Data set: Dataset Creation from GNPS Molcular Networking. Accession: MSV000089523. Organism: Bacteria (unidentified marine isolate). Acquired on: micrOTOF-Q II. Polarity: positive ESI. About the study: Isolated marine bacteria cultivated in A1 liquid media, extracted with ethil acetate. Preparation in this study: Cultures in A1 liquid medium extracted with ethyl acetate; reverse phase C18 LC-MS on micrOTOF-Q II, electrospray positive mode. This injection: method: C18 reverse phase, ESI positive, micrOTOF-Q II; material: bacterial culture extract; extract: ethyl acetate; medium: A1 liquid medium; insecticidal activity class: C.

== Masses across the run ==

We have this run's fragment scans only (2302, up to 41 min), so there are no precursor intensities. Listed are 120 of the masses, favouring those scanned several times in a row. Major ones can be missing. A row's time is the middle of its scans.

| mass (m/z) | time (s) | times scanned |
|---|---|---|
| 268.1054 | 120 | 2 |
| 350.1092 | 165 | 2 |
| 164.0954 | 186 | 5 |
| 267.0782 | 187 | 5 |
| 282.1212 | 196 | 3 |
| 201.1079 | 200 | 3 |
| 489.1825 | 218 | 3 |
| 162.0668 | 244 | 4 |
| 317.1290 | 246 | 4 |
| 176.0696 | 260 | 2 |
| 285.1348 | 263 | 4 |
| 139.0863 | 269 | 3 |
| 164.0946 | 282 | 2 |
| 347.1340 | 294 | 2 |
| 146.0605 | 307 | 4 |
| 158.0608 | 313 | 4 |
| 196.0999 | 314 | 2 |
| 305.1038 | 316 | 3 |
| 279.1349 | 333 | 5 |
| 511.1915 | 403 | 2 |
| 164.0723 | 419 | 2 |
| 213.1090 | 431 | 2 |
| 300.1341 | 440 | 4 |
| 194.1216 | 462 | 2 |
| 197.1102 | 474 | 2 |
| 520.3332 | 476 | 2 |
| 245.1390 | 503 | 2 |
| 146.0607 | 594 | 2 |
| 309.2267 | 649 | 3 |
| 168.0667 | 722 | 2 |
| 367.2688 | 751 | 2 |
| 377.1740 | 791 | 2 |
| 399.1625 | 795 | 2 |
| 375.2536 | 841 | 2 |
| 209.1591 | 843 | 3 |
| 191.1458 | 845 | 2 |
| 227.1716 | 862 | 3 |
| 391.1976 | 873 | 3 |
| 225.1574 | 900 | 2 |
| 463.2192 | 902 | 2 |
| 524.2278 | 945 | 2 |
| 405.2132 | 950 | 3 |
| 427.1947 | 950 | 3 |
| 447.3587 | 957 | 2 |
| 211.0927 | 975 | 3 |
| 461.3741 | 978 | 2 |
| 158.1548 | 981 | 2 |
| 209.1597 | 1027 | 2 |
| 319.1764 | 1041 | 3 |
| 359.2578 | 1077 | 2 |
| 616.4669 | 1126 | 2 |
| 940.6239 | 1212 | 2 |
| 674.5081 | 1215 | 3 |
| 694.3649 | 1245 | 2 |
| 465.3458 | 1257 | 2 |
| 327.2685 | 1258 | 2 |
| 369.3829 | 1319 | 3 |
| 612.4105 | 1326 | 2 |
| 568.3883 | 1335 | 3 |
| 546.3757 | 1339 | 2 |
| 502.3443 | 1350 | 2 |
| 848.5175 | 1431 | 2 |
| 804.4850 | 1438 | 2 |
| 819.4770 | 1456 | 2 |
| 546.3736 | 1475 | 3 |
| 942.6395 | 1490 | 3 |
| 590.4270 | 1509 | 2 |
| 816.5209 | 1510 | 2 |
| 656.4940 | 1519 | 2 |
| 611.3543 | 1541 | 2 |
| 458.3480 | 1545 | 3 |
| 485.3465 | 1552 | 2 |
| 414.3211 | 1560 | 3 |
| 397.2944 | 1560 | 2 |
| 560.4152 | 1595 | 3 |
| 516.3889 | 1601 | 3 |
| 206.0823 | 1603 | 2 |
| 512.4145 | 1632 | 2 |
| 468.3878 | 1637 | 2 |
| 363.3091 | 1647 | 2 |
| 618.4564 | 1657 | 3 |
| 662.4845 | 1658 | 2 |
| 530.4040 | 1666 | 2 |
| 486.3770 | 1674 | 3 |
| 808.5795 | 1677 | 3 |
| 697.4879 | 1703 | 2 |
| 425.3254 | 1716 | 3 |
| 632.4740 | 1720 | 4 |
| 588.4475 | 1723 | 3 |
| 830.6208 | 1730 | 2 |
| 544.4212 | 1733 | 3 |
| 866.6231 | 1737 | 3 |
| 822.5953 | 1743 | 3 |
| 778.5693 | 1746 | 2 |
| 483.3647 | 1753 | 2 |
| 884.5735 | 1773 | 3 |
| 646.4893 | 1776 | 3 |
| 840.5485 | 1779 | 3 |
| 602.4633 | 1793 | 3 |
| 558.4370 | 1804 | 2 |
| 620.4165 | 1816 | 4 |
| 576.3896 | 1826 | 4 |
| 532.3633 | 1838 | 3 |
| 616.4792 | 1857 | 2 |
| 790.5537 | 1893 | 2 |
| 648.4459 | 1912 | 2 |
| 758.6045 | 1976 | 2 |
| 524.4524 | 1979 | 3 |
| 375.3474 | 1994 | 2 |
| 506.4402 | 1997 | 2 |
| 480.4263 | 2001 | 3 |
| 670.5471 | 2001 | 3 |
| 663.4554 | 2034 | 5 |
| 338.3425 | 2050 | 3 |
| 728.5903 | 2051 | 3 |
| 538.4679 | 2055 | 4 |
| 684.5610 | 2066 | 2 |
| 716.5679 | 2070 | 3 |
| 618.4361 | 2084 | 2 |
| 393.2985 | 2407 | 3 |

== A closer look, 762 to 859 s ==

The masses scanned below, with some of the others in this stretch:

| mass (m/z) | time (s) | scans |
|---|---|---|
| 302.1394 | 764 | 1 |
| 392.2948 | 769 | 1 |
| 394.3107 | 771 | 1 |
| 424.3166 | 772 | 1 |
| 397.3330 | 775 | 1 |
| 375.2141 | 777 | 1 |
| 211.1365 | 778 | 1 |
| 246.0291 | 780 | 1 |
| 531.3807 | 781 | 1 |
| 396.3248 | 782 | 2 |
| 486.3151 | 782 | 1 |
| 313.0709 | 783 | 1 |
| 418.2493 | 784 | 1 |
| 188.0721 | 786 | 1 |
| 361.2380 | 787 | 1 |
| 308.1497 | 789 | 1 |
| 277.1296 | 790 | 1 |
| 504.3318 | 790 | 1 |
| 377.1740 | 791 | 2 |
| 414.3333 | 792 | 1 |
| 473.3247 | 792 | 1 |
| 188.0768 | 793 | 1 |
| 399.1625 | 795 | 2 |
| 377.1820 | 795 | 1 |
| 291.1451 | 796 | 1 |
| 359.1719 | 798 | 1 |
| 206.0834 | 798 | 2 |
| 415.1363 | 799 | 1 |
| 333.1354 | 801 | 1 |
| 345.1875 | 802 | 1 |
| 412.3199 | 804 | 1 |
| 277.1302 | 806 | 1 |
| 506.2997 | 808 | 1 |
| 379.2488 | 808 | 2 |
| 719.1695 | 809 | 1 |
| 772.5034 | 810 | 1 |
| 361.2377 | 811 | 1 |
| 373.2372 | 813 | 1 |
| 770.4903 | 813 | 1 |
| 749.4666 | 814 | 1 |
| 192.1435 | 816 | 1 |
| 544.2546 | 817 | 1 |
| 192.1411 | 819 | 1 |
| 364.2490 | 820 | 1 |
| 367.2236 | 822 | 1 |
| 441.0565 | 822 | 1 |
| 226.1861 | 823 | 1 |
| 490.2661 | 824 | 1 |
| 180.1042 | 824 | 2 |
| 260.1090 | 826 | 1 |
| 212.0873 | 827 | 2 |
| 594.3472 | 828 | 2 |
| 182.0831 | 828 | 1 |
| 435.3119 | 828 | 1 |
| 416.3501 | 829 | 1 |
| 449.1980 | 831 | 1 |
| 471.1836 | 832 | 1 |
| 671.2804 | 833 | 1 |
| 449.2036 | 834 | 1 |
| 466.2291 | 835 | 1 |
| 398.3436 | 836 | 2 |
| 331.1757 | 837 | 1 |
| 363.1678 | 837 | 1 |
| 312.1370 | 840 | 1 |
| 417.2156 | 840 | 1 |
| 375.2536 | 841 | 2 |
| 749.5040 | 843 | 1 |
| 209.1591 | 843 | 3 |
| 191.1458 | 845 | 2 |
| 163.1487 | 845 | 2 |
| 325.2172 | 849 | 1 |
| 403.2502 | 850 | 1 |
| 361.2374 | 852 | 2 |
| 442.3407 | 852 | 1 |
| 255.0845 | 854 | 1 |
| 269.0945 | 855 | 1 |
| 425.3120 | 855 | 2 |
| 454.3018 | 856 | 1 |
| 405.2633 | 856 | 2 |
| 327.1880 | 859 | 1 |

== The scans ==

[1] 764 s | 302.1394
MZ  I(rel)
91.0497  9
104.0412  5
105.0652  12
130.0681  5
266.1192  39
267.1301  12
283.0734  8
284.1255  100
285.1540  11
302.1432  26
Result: Ion formula probably C17H20NO4+. (p = 0.69).
Peak assignments: 284.1255 = C17H18NO3+ (loss of H2O) | 266.1192 = C17H16NO2+ (loss of 2 H2O)
Ranked candidates for C17H19NO4 [M+H]+: Oxymorphone, CN1CCC23c4c5ccc(O)c4OC2C(=O)CCC3(O)C1C5 (0.21) | 14-Hydroxymorphine, CN1CCC23c4c5ccc(O)c4OC2C(O)C=CC3(O)C1C5 (0.07) | none of these (0.72)

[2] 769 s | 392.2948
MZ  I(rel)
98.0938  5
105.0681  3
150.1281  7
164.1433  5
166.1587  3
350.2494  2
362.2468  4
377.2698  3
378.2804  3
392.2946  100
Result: Fragments with one fitting formula: 164.1433 C11H18N+, 150.1281 C10H16N+. Formula: undetermined. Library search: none.

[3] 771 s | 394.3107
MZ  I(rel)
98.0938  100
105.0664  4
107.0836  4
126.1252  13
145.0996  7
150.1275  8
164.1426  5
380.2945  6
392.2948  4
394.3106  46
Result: Ion C27H40NO+, likely [M+H]+ of C27H39NO; structure open. Much of the strong signal is not assigned to this ion.

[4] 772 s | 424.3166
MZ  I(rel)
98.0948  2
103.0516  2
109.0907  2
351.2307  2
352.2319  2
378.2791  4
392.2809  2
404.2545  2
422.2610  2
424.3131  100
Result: Fragments with one fitting formula: 98.0948 C6H12N+. Formula: undetermined. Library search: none.

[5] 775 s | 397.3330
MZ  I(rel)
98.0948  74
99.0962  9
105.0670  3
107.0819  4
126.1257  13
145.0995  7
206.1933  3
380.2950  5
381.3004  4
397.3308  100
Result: Fragments with one fitting formula: 126.1257 C8H16N+, 98.0948 C6H12N+. Formula: undetermined. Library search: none.

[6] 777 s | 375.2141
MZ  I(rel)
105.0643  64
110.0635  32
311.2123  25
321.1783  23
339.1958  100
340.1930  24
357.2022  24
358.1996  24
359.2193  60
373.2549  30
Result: Neutral losses: H2O to 357.2022, 3 H2O to 321.1783. Formula: undetermined. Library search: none.

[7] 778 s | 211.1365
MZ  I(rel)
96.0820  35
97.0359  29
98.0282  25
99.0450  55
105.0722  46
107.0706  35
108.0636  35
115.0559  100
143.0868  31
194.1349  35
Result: Fragments with one fitting formula: 108.0636 C3H10NO3+. Formula: undetermined. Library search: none.

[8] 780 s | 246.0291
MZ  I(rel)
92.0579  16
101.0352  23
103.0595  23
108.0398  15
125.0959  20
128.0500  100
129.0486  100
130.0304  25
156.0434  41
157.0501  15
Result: Formula: undetermined. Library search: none.

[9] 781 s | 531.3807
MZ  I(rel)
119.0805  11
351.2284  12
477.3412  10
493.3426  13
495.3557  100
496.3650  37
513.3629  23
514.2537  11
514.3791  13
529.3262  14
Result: Neutral losses: H2O to 513.3629, 2 H2O to 495.3557. Formula: undetermined. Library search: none.

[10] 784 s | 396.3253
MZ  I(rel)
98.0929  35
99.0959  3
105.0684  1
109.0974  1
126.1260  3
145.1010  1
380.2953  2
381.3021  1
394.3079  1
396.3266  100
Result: The ion is C27H42NO+.

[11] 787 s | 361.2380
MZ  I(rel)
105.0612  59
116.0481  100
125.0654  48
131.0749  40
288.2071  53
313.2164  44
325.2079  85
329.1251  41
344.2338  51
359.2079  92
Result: Ion formula probably C22H33O4+. Much of the strong signal is not assigned to this ion.

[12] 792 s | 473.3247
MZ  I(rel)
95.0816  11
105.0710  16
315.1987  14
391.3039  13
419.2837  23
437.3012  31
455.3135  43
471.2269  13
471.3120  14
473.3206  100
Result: Neutral losses: H2O to 455.3135, 2 H2O to 437.3012. Formula: undetermined. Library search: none.

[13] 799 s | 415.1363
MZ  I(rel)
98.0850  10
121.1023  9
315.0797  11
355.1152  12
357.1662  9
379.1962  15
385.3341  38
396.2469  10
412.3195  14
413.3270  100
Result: Neutral losses: C2H4O2 to 355.1152. Fragments with one fitting formula: 121.1023 C9H13+. Formula: undetermined. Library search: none.

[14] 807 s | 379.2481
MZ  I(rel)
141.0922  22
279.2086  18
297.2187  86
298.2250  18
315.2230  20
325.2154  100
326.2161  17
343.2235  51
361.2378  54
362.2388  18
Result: Ion C22H35O5+, likely [M+H]+ of C22H34O5; structure open. (p = 0.87).
Peak assignments: 361.2378 = C22H33O4+ (loss of H2O) | 343.2235 = C22H31O3+ (loss of 2 H2O) | 325.2154 = C22H29O2+ (loss of 3 H2O) | 297.2187 = C21H29O+ | 279.2086 = C21H27+ | 141.0922 = C8H13O2+
Ranked candidates for C22H34O5 [M+H]+: CC(C(=O)O)C1CCC2C3C(O)CC4CC(O)CCC4(C)C3CC(=O)C12C (0.11) | CC(C(=O)O)C1CCC2C3C(=O)CC4CC(O)CCC4(C)C3C(O)CC12C (0.06) | none of these (0.83)

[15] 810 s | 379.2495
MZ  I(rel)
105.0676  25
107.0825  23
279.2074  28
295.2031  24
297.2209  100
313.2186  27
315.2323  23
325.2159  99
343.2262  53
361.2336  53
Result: Ion formula probably C22H35O5+. Another ion of the same compound would help confirm this. (p = 0.64).
Peak assignments: 361.2336 = C22H33O4+ (loss of H2O) | 343.2262 = C22H31O3+ (loss of 2 H2O) | 325.2159 = C22H29O2+ (loss of 3 H2O) | 315.2323 = C21H31O2+ (loss of CH2O2 + H2O) | 297.2209 = C21H29O+ | 295.2031 = C21H27O+ | 279.2074 = C21H27+ | 105.0676 = C8H9+

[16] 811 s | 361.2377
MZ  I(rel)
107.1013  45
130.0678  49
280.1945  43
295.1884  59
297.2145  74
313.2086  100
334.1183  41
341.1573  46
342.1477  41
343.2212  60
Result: Ion formula probably C22H33O4+. Much of the strong signal is not assigned to this ion.

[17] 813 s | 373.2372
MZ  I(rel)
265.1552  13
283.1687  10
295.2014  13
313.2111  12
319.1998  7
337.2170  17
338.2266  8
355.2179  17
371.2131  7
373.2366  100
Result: Ion formula probably C23H33O4+.

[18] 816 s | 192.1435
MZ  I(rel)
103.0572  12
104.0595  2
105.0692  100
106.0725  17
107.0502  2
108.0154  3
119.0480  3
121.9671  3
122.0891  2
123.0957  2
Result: Tentative formulas, best first: C9H22NOS+ 0.17. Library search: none.

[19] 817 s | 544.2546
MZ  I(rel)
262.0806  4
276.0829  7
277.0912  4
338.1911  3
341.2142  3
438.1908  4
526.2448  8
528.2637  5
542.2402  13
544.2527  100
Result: Neutral losses: H2O to 526.2448. Tentative formulas, best first: C26H42NO9S+ 0.10. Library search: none.

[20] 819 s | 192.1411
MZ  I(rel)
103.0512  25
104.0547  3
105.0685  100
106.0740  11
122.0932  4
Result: Tentative formulas, best first: C9H22NOS+ 0.19. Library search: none.

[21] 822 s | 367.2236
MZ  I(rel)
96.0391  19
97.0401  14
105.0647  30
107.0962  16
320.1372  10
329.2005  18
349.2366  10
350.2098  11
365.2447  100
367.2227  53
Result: Fragments with one fitting formula: 97.0401 C4H5N2O+. Formula: undetermined. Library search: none.

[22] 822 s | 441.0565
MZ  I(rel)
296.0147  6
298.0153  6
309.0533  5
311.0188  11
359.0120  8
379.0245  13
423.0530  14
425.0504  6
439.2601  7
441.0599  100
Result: Ion formula probably C18H13ClF3N4O4+. (p = 0.90).
Peak assignments: 441.0599 = C18H13ClF3N4O4+ (precursor) | 379.0245 = C17H10ClF2N2O4+ (loss of CH3FN2)

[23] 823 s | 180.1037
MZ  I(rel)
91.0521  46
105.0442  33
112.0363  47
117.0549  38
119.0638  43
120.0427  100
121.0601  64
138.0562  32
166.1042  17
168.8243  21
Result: Ion formula probably C10H14NO2+. A better scan would help confirm this. Much of the strong signal is not assigned to this ion.

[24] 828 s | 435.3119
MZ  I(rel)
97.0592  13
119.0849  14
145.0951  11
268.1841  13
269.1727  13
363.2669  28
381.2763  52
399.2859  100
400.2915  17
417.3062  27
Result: Ion formula probably C26H43O5+. (p = 0.60).
Peak assignments: 399.2859 = C26H39O3+ (loss of 2 H2O) | 381.2763 = C26H37O2+ (loss of 3 H2O) | 363.2669 = C26H35O+ | 269.1727 = C15H25O4+ | 119.0849 = C9H11+

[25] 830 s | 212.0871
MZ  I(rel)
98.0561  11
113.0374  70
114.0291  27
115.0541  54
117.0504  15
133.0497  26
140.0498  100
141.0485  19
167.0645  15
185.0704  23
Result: Neutral losses: CH3NO to 167.0645. Formula: undetermined. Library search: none.

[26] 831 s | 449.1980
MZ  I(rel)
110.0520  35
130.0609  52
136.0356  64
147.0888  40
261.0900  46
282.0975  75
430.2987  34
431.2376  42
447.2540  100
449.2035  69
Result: Formula: undetermined. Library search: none.

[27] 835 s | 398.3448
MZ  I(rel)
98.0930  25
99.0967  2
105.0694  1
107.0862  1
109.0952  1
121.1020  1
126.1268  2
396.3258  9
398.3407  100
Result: The ion is C27H44NO+.

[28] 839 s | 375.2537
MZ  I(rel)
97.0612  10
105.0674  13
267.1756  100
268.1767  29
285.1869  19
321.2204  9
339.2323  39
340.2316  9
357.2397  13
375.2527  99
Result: Ion formula probably C23H35O4+.

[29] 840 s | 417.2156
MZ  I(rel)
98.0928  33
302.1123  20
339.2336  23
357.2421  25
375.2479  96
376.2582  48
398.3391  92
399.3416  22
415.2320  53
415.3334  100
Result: Formula: undetermined. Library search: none.

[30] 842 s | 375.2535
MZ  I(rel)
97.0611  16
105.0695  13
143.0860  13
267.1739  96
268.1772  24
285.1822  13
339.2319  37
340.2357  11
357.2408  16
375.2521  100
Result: Ion formula probably C23H35O4+.

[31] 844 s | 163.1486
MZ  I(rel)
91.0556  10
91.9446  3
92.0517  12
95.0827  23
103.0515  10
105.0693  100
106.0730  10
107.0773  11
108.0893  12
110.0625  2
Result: Ion formula probably C12H19+. (p = 0.85).
Peak assignments: 105.0693 = C8H9+ (loss of C4H10) | 91.0556 = C7H7+ (loss of C5H12)

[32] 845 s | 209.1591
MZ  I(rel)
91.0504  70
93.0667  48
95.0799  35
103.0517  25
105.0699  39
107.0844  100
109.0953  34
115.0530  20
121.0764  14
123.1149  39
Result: Formula: undetermined. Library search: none.

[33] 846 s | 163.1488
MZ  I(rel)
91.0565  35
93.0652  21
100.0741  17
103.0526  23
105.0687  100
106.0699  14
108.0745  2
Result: Ion formula probably C12H19+. A better scan would help confirm this. Much of the strong signal is not assigned to this ion.

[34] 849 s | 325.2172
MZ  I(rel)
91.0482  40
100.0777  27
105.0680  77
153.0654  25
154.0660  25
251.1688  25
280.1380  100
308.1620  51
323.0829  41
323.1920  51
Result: Formula: undetermined. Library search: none.

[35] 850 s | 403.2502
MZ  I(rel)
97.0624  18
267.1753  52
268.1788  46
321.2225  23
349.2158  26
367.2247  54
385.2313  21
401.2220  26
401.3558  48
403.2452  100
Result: Neutral losses: 2 H2O to 367.2247, 3 H2O to 349.2158. Formula: undetermined. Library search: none.

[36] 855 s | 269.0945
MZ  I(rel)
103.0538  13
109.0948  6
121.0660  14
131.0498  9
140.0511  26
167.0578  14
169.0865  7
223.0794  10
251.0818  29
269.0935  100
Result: The ion is C15H13N2O3+. A better scan would help confirm this.

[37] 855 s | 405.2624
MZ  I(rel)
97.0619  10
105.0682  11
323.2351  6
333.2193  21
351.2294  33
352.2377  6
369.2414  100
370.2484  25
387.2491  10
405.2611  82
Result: Ion C24H37O5+, likely [M+H]+ of C24H36O5; structure open. (p = 0.84).
Peak assignments: 405.2611 = C24H37O5+ (precursor) | 387.2491 = C24H35O4+ (loss of H2O) | 369.2414 = C24H33O3+ (loss of 2 H2O) | 351.2294 = C24H31O2+ (loss of 3 H2O) | 333.2193 = C24H29O+ | 323.2351 = C23H31O+ | 105.0682 = C8H9+

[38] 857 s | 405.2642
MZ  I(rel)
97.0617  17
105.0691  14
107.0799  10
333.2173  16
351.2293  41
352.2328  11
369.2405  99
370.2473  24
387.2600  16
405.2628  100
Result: Ion C24H37O5+, likely [M+H]+ of C24H36O5; structure open. (p = 0.82). Class: Steroids and steroid derivatives.
Peak assignments: 405.2628 = C24H37O5+ (precursor) | 369.2405 = C24H33O3+ (loss of 2 H2O) | 351.2293 = C24H31O2+ (loss of 3 H2O) | 333.2173 = C24H29O+ | 105.0691 = C8H9+

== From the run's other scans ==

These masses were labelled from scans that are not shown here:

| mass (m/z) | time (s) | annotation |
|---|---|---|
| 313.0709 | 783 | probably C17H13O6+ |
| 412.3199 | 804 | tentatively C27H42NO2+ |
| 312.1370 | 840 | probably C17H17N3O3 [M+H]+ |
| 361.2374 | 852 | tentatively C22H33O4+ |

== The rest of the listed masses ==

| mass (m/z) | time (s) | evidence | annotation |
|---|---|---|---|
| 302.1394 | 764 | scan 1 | tentatively C17H20NO4+ |
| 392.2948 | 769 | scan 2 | unknown |
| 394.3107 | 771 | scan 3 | probably C27H39NO [M+H]+ (the spectrum may be mixed) |
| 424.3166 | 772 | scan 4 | unknown |
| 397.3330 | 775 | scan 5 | unknown |
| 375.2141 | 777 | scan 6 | unknown |
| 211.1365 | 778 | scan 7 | unknown |
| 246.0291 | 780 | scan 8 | unknown |
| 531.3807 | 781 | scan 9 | unknown |
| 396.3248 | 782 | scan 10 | probably C27H42NO+ |
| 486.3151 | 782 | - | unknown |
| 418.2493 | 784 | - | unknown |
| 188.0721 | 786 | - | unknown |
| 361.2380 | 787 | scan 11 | tentatively C22H33O4+ (the spectrum may be mixed) |
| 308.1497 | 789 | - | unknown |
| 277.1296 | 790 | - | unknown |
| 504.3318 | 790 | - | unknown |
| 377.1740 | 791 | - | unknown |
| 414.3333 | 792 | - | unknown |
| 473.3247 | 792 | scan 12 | unknown |
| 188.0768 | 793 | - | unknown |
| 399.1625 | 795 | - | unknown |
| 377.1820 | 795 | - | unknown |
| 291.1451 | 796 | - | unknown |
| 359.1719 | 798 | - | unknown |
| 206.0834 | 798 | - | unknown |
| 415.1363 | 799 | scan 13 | unknown |
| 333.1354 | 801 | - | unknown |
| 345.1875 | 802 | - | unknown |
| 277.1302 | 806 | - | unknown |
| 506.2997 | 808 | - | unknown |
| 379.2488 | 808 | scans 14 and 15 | probably C22H34O5 [M+H]+ |
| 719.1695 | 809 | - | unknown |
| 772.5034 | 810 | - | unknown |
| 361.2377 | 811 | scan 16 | tentatively C22H33O4+ (the spectrum may be mixed) |
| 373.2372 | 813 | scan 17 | tentatively C23H33O4+ |
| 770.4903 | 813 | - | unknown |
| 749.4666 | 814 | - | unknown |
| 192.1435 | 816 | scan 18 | unknown |
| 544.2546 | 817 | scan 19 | unknown |
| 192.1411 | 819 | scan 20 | unknown |
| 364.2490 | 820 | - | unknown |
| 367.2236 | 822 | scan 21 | unknown |
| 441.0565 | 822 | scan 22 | tentatively C18H13ClF3N4O4+ |
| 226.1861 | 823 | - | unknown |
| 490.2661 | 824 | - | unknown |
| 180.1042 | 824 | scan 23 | tentatively C10H14NO2+ (the spectrum may be mixed) |
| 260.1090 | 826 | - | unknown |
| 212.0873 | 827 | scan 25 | unknown |
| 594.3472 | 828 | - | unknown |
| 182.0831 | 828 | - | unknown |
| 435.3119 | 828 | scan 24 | tentatively C26H43O5+ |
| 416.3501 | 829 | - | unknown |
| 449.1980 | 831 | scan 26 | unknown |
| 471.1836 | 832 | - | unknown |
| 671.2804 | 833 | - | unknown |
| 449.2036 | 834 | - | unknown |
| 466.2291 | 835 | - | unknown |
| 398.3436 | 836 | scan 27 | probably C27H44NO+ |
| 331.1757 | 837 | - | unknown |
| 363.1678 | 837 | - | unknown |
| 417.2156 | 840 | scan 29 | unknown |
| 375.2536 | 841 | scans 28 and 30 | tentatively C23H35O4+ |
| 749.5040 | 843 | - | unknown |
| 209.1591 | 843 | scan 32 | unknown |
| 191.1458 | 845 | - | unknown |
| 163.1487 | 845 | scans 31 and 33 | tentatively C12H19+ |
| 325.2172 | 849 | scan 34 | unknown |
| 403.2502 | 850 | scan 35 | unknown |
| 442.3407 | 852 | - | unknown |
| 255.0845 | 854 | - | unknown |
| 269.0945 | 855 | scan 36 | probably C15H13N2O3+ |
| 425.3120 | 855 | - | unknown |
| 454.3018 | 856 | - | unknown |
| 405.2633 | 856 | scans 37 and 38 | probably C24H36O5 [M+H]+ |
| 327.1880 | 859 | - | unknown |